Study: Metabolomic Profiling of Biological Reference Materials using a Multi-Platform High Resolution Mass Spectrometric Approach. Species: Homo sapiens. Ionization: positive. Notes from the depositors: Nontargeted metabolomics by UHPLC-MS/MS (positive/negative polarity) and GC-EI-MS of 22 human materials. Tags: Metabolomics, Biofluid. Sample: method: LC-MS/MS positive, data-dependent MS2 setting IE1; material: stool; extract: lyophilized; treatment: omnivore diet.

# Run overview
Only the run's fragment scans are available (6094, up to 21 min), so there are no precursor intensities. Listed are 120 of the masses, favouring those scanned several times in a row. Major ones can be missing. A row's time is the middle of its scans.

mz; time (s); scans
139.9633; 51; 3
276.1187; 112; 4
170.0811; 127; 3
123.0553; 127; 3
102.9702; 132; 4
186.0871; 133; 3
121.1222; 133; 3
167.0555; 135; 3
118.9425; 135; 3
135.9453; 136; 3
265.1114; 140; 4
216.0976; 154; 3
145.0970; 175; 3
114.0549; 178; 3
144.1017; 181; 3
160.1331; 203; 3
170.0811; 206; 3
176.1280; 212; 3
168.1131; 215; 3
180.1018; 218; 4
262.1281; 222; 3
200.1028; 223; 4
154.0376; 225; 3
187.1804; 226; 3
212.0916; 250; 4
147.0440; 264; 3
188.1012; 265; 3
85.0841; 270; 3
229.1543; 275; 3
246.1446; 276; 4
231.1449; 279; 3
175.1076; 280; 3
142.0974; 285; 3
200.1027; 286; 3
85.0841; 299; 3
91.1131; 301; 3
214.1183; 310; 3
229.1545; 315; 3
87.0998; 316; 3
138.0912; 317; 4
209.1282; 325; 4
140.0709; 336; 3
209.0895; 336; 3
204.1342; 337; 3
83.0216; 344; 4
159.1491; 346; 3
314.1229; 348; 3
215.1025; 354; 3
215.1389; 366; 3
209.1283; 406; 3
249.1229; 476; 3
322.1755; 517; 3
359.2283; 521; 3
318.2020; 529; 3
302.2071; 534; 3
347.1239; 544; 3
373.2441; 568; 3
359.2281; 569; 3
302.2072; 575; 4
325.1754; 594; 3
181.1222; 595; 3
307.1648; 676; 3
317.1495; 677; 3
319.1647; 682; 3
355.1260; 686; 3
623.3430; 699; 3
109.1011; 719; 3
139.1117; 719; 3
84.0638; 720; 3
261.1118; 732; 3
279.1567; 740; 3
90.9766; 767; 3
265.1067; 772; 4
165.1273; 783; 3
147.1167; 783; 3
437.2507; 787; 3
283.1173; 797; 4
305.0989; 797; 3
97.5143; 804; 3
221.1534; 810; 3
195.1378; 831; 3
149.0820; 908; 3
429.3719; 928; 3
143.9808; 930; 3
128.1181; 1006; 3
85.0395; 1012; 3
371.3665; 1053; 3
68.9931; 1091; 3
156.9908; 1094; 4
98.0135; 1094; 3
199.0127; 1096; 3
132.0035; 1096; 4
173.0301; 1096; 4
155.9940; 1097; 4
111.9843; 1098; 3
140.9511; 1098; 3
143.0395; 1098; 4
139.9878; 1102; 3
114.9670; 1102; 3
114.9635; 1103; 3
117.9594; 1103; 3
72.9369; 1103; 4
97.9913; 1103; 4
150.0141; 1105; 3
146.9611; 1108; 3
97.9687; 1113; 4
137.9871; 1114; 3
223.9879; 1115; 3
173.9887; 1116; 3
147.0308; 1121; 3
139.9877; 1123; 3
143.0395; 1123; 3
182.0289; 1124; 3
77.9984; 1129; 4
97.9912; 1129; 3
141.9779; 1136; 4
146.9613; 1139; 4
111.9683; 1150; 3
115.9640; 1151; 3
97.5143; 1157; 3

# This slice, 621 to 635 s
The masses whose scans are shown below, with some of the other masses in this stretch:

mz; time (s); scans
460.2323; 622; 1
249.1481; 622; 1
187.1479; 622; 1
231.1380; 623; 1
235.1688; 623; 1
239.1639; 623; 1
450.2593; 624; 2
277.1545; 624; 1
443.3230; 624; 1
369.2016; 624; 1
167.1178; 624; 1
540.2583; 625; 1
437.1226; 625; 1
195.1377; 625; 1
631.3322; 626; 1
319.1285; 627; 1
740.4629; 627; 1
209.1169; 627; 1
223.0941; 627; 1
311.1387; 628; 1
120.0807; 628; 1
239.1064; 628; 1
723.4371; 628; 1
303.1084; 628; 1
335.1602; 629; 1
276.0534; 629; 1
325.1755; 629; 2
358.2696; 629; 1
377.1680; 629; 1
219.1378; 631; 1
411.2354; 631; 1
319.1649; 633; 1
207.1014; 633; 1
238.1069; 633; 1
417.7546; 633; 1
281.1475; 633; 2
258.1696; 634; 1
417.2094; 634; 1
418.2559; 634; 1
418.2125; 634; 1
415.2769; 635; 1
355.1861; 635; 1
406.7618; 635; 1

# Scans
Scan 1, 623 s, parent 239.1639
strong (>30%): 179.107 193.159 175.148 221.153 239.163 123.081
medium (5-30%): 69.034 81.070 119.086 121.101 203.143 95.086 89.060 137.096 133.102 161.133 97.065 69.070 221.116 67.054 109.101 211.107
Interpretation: C14H23O3+; most likely C14H22O3 as [M+H]+. No structure assigned. Confidence 0.92.
Peak assignments: m/z 67.054 C5H7+; m/z 69.034 C4H5O+; m/z 69.070 C5H9+; m/z 81.070 C6H9+; m/z 95.086 C7H11+; m/z 97.065 C6H9O+; m/z 109.101 C8H13+; m/z 119.086 C9H11+; m/z 121.101 C9H13+; m/z 123.081 C8H11O+; m/z 133.102 C10H13+; m/z 137.096 C9H13O+; m/z 161.133 C12H17+ loss of C2H6O3; m/z 175.148 C13H19+ loss of CH2O2 + H2O; m/z 179.107 C11H15O2+ loss of C3H8O; m/z 193.159 C13H21O+ loss of CH2O2; m/z 203.143 C14H19O+ loss of 2 H2O; m/z 221.153 C14H21O2+ loss of H2O; m/z 239.163 C14H23O3+ (precursor)

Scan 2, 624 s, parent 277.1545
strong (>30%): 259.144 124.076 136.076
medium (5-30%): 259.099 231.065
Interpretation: C15H21N2O3+; most likely C15H20N2O3 as [M+H]+. No structure assigned. Confidence 0.71.
Peak assignments: m/z 124.076 C7H10NO+; m/z 136.076 C8H10NO+; m/z 259.144 C15H19N2O2+ loss of H2O

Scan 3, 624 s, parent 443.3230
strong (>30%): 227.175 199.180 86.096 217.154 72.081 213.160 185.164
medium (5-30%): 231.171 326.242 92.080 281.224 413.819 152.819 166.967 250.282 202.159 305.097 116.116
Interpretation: C22H43N4O5+; most likely C22H42N4O5 as [M+H]+. No structure assigned. Confidence 0.96. Class: Polypeptides.
Peak assignments: m/z 72.081 C4H10N+; m/z 86.096 C5H12N+; m/z 185.164 C10H21N2O+; m/z 199.180 C11H23N2O+; m/z 202.159 C14H20N+; m/z 213.160 C11H21N2O2+; m/z 217.154 C10H21N2O3+; m/z 227.175 C12H23N2O2+; m/z 231.171 C11H23N2O3+
Ranked candidates for C22H42N4O5 [M+H]+: CCC(C)C(N)C(=O)NC(C(=O)NC(C(=O)NC(C(=O)O)C(C)C)C(C)C)C(C)CC, p=20%; CCC(C)C(NC(=O)C(N)CC(C)C)C(=O)NC(C(=O)NC(C(=O)O)C(C)C)C(C)C (in silico), p=7%; CCC(C)C(N)C(=O)NC(CC(C)C)C(=O)NC(C(=O)NC(C(=O)O)C(C)C)C(C)C (in silico), p=4%; none of these, p=69%

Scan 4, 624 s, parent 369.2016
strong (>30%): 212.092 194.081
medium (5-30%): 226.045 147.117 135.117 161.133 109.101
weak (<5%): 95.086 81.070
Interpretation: By mass alone: 161.133 C12H17+, 147.117 C11H15+, 135.117 C10H15+, 109.101 C8H13+. Candidate ion formulas, none certain: C18H29N2O6+, score 0.48.

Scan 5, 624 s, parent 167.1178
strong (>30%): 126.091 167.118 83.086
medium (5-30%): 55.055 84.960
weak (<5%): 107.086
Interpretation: Ion formula C9H15N2O+; adduct and structure open. Confidence 1.00.
Peak assignments: m/z 55.055 C4H7+; m/z 83.086 C6H11+ loss of C3H4N2O; m/z 107.086 C8H11+ loss of CH4N2O; m/z 126.091 C7H12NO+ loss of C2H3N; m/z 167.118 C9H15N2O+ (precursor)

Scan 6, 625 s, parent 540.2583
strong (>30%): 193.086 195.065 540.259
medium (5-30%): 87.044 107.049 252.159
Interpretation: Candidate ion formulas, none certain: C30H38NO8+, score 0.78. Assuming C30H38NO8+: assigned ions: 252.159 C14H22NO3+, 195.065 C10H11O4+, 193.086 C11H13O3+, 107.049 C7H7O+, 87.044 C4H7O2+.

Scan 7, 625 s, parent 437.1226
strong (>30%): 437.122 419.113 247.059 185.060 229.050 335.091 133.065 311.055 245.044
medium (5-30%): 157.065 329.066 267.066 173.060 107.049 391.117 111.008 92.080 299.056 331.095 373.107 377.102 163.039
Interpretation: Ion formula C24H21O8+; adduct and structure open. Confidence 0.98.
Peak assignments: m/z 107.049 C7H7O+; m/z 111.008 C5H3O3+; m/z 133.065 C9H9O+; m/z 157.065 C11H9O+; m/z 163.039 C9H7O3+; m/z 173.060 C11H9O2+; m/z 185.060 C12H9O2+; m/z 229.050 C13H9O4+; m/z 245.044 C13H9O5+; m/z 247.059 C13H11O5+; m/z 267.066 C16H11O4+; m/z 299.056 C16H11O6+; m/z 311.055 C17H11O6+; m/z 329.066 C17H13O7+; m/z 335.091 C20H15O5+; m/z 373.107 C23H17O5+ loss of CH2O2 + H2O; m/z 377.102 C22H17O6+ loss of C2H4O2; m/z 391.117 C23H19O6+ loss of CH2O2; m/z 419.113 C24H19O7+ loss of H2O; m/z 437.122 C24H21O8+ (precursor)

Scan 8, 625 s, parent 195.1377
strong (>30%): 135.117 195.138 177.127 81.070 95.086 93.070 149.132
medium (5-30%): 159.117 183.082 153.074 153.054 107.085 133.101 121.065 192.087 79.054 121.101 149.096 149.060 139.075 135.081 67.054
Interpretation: Ion formula C12H19O2+; adduct and structure open. Confidence 1.00. Class: Lactones.
Peak assignments: m/z 67.054 C5H7+; m/z 79.054 C6H7+; m/z 81.070 C6H9+; m/z 93.070 C7H9+; m/z 95.086 C7H11+; m/z 107.085 C8H11+ loss of C4H8O2; m/z 121.065 C8H9O+ loss of C4H10O; m/z 121.101 C9H13+ loss of C3H6O2; m/z 133.101 C10H13+ loss of C2H6O2; m/z 135.081 C9H11O+ loss of C3H8O; m/z 135.117 C10H15+ loss of C2H4O2; m/z 139.075 C8H11O2+ loss of C4H8; m/z 149.096 C10H13O+ loss of C2H6O; m/z 149.132 C11H17+ loss of CH2O2; m/z 159.117 C12H15+ loss of 2 H2O; m/z 177.127 C12H17O+ loss of H2O; m/z 195.138 C12H19O2+ (precursor)

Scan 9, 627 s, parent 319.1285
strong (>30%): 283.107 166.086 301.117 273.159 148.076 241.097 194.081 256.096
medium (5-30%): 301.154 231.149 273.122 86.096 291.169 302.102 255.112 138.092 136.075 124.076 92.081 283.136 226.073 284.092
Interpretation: C16H19N2O5+; most likely C16H18N2O5 as [M+H]+. No structure assigned. Confidence 0.84.
Peak assignments: m/z 86.096 C5H12N+; m/z 124.076 C7H10NO+; m/z 136.075 C8H10NO+; m/z 138.092 C8H12NO+; m/z 148.076 C9H10NO+; m/z 166.086 C9H12NO2+; m/z 194.081 C10H12NO3+; m/z 231.149 C14H19N2O+ loss of C2O4; m/z 241.097 C14H13N2O2+ loss of C2H6O3; m/z 255.112 C15H15N2O2+ loss of CH2O2 + H2O; m/z 256.096 C15H14NO3+ loss of CH5NO2; m/z 283.107 C16H15N2O3+ loss of 2 H2O; m/z 284.092 C16H14NO4+ loss of H2O + NH3; m/z 301.117 C16H17N2O4+ loss of H2O; m/z 302.102 C16H16NO5+ loss of NH3
Ranked candidates for C16H18N2O5 [M+H]+: C=CC1=C(C)C(O)(C=C2NC(=O)C(CCC(=O)O)=C2C)NC1=O, p=8%; C=CC1=C(C)C(=O)NC1(O)C=C1NC(=O)C(CCC(=O)O)=C1C, p=5%; none of these, p=87%

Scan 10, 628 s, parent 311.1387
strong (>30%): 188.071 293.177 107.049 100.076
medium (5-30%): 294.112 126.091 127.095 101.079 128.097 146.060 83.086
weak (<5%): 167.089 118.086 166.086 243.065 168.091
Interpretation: C18H19N2O3+; most likely C18H18N2O3 as [M+H]+. No structure assigned. Confidence 0.89.
Peak assignments: m/z 83.086 C6H11+; m/z 100.076 C5H10NO+; m/z 107.049 C7H7O+; m/z 118.086 C5H12NO2+; m/z 126.091 C7H12NO+; m/z 146.060 C9H8NO+; m/z 166.086 C9H12NO2+; m/z 188.071 C11H10NO2+; m/z 294.112 C18H16NO3+ loss of NH3

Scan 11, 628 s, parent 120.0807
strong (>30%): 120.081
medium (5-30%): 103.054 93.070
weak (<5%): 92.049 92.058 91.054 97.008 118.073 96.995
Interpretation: Ion formula C8H10N+; adduct and structure open. Confidence 1.00. Class: Organonitrogen compounds.
Peak assignments: m/z 91.054 C7H7+ loss of CH3N; m/z 92.049 C6H6N+ loss of C2H4; m/z 93.070 C7H9+ loss of HCN; m/z 103.054 C8H7+ loss of NH3; m/z 120.081 C8H10N+ (precursor)

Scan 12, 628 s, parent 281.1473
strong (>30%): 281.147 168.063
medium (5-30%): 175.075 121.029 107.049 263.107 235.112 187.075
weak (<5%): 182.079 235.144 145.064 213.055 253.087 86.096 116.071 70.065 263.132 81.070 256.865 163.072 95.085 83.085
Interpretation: Tentative composition C12H22N2NaO4+. Confidence 0.67.
Peak assignments: m/z 70.065 C4H8N+; m/z 81.070 C6H9+; m/z 83.085 C6H11+; m/z 86.096 C5H12N+; m/z 95.085 C7H11+; m/z 107.049 C7H7O+; m/z 116.071 C5H10NO2+; m/z 121.029 C7H5O2+; m/z 145.064 C10H9O+; m/z 168.063 C6H11NNaO3+; m/z 175.075 C11H11O2+; m/z 182.079 C7H13NNaO3+ loss of C5H9NO; m/z 281.147 C12H22N2NaO4+ (precursor)
Ranked candidates for C12H22N2O4 [M+Na]+: CC(C)C(COC(=O)C(NC=O)C(C)C)NC=O, p=10%; none of these, p=90%

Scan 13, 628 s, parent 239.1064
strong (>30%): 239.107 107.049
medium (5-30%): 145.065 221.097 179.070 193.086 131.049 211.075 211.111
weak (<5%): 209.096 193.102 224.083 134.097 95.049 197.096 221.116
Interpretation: Ion formula C16H15O2+; adduct and structure open. Confidence 1.00.
Peak assignments: m/z 95.049 C6H7O+; m/z 107.049 C7H7O+; m/z 131.049 C9H7O+; m/z 145.065 C10H9O+ loss of C6H6O; m/z 193.102 C15H13+ loss of CH2O2; m/z 197.096 C14H13O+ loss of C2H2O; m/z 209.096 C15H13O+ loss of CH2O; m/z 211.075 C14H11O2+ loss of C2H4; m/z 239.107 C16H15O2+ (precursor)

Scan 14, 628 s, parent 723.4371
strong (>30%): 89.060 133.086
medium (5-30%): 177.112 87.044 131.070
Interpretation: Best structure, with high confidence: HO-PEG16-OH, OCCOCCOCCOCCOCCOCCOCCOCCOCCOCCOCCOCCOCCOCCOCCOCCO (C32H66O17, [M+H]+). Confidence 0.95. Class: Organooxygen compounds.
Peak assignments: m/z 87.044 C4H7O2+; m/z 89.060 C4H9O2+ from *CCOCCO; m/z 131.070 C6H11O3+; m/z 133.086 C6H13O3+ from *CCOCCOCCO; m/z 177.112 C8H17O4+ from *CCOCCOCCOCCO
Ranked candidates for C32H66O17 [M+H]+: HO-PEG16-OH, OCCOCCOCCOCCOCCOCCOCCOCCOCCOCCOCCOCCOCCOCCOCCOCCO, p=95%; none of these, p=5%

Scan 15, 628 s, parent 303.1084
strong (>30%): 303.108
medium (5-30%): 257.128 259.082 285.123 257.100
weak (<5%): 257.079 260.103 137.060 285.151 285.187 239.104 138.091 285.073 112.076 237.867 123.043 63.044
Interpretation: Precursor loses HNCO to 260.103. By mass alone: 138.091 C8H12NO+, 137.060 C8H9O2+, 112.076 C6H10NO+, 63.044 C2H7O2+.

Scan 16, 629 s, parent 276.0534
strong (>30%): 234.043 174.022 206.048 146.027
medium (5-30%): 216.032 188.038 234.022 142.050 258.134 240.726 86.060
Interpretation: Tentative composition C10H14NO6S+. Confidence 0.79.
Peak assignments: m/z 86.060 C4H8NO+; m/z 142.050 C6H8NO3+; m/z 146.027 C5H8NO2S+; m/z 174.022 C6H8NO3S+; m/z 188.038 C7H10NO3S+ loss of C3H4O3; m/z 206.048 C7H12NO4S+ loss of C3H2O2; m/z 216.032 C8H10NO4S+ loss of C2H4O2; m/z 234.043 C8H12NO5S+ loss of C2H2O

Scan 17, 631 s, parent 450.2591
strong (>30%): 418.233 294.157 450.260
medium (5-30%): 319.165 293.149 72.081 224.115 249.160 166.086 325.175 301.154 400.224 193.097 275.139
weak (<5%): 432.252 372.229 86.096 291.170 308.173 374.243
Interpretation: Tentative composition C23H36N3O6+. Confidence 0.79.
Peak assignments: m/z 72.081 C4H10N+; m/z 86.096 C5H12N+; m/z 166.086 C9H12NO2+; m/z 193.097 C10H13N2O2+; m/z 224.115 C11H16N2O3+•; m/z 249.160 C14H21N2O2+; m/z 275.139 C15H19N2O3+; m/z 291.170 C16H23N2O3+; m/z 293.149 C15H21N2O4+; m/z 294.157 C15H22N2O4+•; m/z 301.154 C17H21N2O3+; m/z 319.165 C17H23N2O4+; m/z 325.175 C16H25N2O5+; m/z 372.229 C21H30N3O3+ loss of C2H6O3; m/z 374.243 C21H32N3O3+ loss of C2H4O3; m/z 400.224 C22H30N3O4+; m/z 418.233 C22H32N3O5+ loss of CH4O; m/z 450.260 C23H36N3O6+ (precursor)

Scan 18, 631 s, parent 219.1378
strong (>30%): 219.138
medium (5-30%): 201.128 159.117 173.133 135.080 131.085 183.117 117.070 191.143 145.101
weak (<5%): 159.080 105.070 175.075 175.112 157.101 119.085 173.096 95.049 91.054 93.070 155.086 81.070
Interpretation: Ion formula C14H19O2+; adduct and structure open. Confidence 1.00.
Peak assignments: m/z 81.070 C6H9+; m/z 91.054 C7H7+; m/z 93.070 C7H9+; m/z 95.049 C6H7O+; m/z 105.070 C8H9+; m/z 117.070 C9H9+; m/z 119.085 C9H11+; m/z 131.085 C10H11+ loss of C4H8O2; m/z 135.080 C9H11O+ loss of C5H8O; m/z 145.101 C11H13+ loss of C3H6O2; m/z 155.086 C12H11+; m/z 157.101 C12H13+ loss of C2H6O2; m/z 159.080 C11H11O+ loss of C3H8O; m/z 159.117 C12H15+ loss of C2H4O2; m/z 173.096 C12H13O+ loss of C2H6O; m/z 173.133 C13H17+ loss of CH2O2; m/z 175.075 C11H11O2+ loss of C3H8; m/z 175.112 C12H15O+ loss of C2H4O; m/z 183.117 C14H15+ loss of 2 H2O; m/z 191.143 C13H19O+ loss of CO; m/z 201.128 C14H17O+ loss of H2O; m/z 219.138 C14H19O2+ (precursor)

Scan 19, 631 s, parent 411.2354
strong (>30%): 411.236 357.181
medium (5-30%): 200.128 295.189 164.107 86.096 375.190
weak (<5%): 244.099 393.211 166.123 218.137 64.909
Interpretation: By mass alone: 166.123 C10H16NO+, 164.107 C10H14NO+, 86.096 C5H12N+.

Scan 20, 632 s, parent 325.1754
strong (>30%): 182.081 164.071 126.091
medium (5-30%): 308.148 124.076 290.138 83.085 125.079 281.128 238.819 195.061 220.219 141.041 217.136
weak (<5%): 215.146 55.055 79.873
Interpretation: Ion formula C16H25N2O5+; adduct and structure open. Confidence 0.96.
Peak assignments: m/z 55.055 C4H7+; m/z 83.085 C6H11+; m/z 124.076 C7H10NO+; m/z 126.091 C7H12NO+; m/z 164.071 C9H10NO2+; m/z 182.081 C9H12NO3+; m/z 290.138 C16H20NO4+ loss of H2O + NH3; m/z 308.148 C16H22NO5+ loss of NH3

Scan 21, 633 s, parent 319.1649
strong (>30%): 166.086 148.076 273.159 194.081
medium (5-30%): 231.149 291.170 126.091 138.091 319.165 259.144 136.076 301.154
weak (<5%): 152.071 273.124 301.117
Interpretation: Ion formula C17H23N2O4+; adduct and structure open. Confidence 1.00.
Peak assignments: m/z 126.091 C7H12NO+; m/z 136.076 C8H10NO+; m/z 138.091 C8H12NO+; m/z 148.076 C9H10NO+; m/z 152.071 C8H10NO2+; m/z 166.086 C9H12NO2+; m/z 194.081 C10H12NO3+; m/z 231.149 C14H19N2O+ loss of C3H4O3; m/z 259.144 C15H19N2O2+ loss of C2H4O2; m/z 273.124 C15H17N2O3+ loss of C2H6O; m/z 273.159 C16H21N2O2+ loss of CH2O2; m/z 291.170 C16H23N2O3+ loss of CO; m/z 301.154 C17H21N2O3+ loss of H2O; m/z 319.165 C17H23N2O4+ (precursor)

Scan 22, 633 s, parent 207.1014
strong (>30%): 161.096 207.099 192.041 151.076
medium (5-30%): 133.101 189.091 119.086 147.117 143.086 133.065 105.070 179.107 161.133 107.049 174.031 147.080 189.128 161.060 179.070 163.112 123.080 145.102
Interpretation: Ion formula C12H15O3+; adduct and structure open. Confidence 1.00.
Peak assignments: m/z 105.070 C8H9+; m/z 107.049 C7H7O+; m/z 119.086 C9H11+ loss of C3H4O3; m/z 123.080 C8H11O+ loss of C4H4O2; m/z 133.065 C9H9O+ loss of C3H6O2; m/z 133.101 C10H13+ loss of C2H2O3; m/z 143.086 C11H11+ loss of CH2O2 + H2O; m/z 145.102 C11H13+ loss of CH2O3; m/z 147.080 C10H11O+ loss of C2H4O2; m/z 151.076 C9H11O2+ loss of C3H4O; m/z 161.060 C10H9O2+ loss of C2H6O; m/z 161.096 C11H13O+ loss of CH2O2; m/z 163.112 C11H15O+ loss of CO2; m/z 179.070 C10H11O3+ loss of C2H4; m/z 179.107 C11H15O2+ loss of CO; m/z 189.091 C12H13O2+ loss of H2O

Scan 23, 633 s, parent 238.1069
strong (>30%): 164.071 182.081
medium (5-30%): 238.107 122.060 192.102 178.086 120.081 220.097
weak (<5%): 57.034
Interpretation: C12H16NO4+; most likely C12H15NO4 as [M+H]+. No structure assigned. Confidence 0.93.
Peak assignments: m/z 57.034 C3H5O+; m/z 120.081 C8H10N+; m/z 122.060 C7H8NO+; m/z 164.071 C9H10NO2+ loss of C3H6O2; m/z 178.086 C10H12NO2+ loss of C2H4O2; m/z 182.081 C9H12NO3+ loss of C3H4O; m/z 192.102 C11H14NO2+ loss of CH2O2; m/z 220.097 C12H14NO3+ loss of H2O; m/z 238.107 C12H16NO4+ (precursor)
Ranked candidates for C12H15NO4 [M+H]+: CCC(=O)Nc1cc(CCC(=O)O)ccc1O (in silico), p=11%; none of these, p=89%

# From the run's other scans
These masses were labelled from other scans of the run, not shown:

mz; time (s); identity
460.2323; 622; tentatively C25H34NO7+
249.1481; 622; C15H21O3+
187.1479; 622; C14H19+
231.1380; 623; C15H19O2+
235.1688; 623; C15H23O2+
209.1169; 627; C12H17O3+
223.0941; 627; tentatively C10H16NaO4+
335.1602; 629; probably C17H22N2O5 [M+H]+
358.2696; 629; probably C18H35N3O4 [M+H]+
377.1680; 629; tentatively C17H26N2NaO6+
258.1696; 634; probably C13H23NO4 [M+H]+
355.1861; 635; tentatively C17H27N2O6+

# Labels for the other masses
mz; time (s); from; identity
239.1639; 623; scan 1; probably C14H22O3 [M+H]+
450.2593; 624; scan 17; tentatively C23H36N3O6+
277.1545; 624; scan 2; probably C15H20N2O3 [M+H]+
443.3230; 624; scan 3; probably C22H42N4O5 [M+H]+
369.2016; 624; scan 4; unknown
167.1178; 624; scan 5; C9H15N2O+
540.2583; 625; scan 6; unknown
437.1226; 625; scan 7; C24H21O8+
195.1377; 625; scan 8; C12H19O2+
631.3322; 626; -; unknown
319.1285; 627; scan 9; probably C16H18N2O5 [M+H]+
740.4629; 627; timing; probably [M+NH4]+ of the molecule that gives 723.4371 (HO-PEG16-OH), usually a lab contaminant
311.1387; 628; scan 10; probably C18H18N2O3 [M+H]+
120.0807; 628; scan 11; C8H10N+
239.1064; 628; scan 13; C16H15O2+
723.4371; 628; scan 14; HO-PEG16-OH, C32H66O17 [M+H]+, usually a lab contaminant
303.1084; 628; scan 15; unknown
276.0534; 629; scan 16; tentatively C10H14NO6S+
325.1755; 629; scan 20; C16H25N2O5+
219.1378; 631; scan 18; C14H19O2+
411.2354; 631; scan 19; unknown
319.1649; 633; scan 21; C17H23N2O4+
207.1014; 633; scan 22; C12H15O3+
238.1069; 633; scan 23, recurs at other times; probably C12H15NO4 [M+H]+ (perhaps background, or a peak's tail)
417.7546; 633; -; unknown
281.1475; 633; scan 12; tentatively C12H22N2NaO4+
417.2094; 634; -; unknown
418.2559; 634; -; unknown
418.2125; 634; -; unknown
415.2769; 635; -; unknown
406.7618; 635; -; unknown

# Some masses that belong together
- At 628 s, 2 masses probably come from one molecule, HO-PEG16-OH (C32H66O17), usually a lab contaminant: 723.4371 [M+H]+ and 740.4629 [M+NH4]+.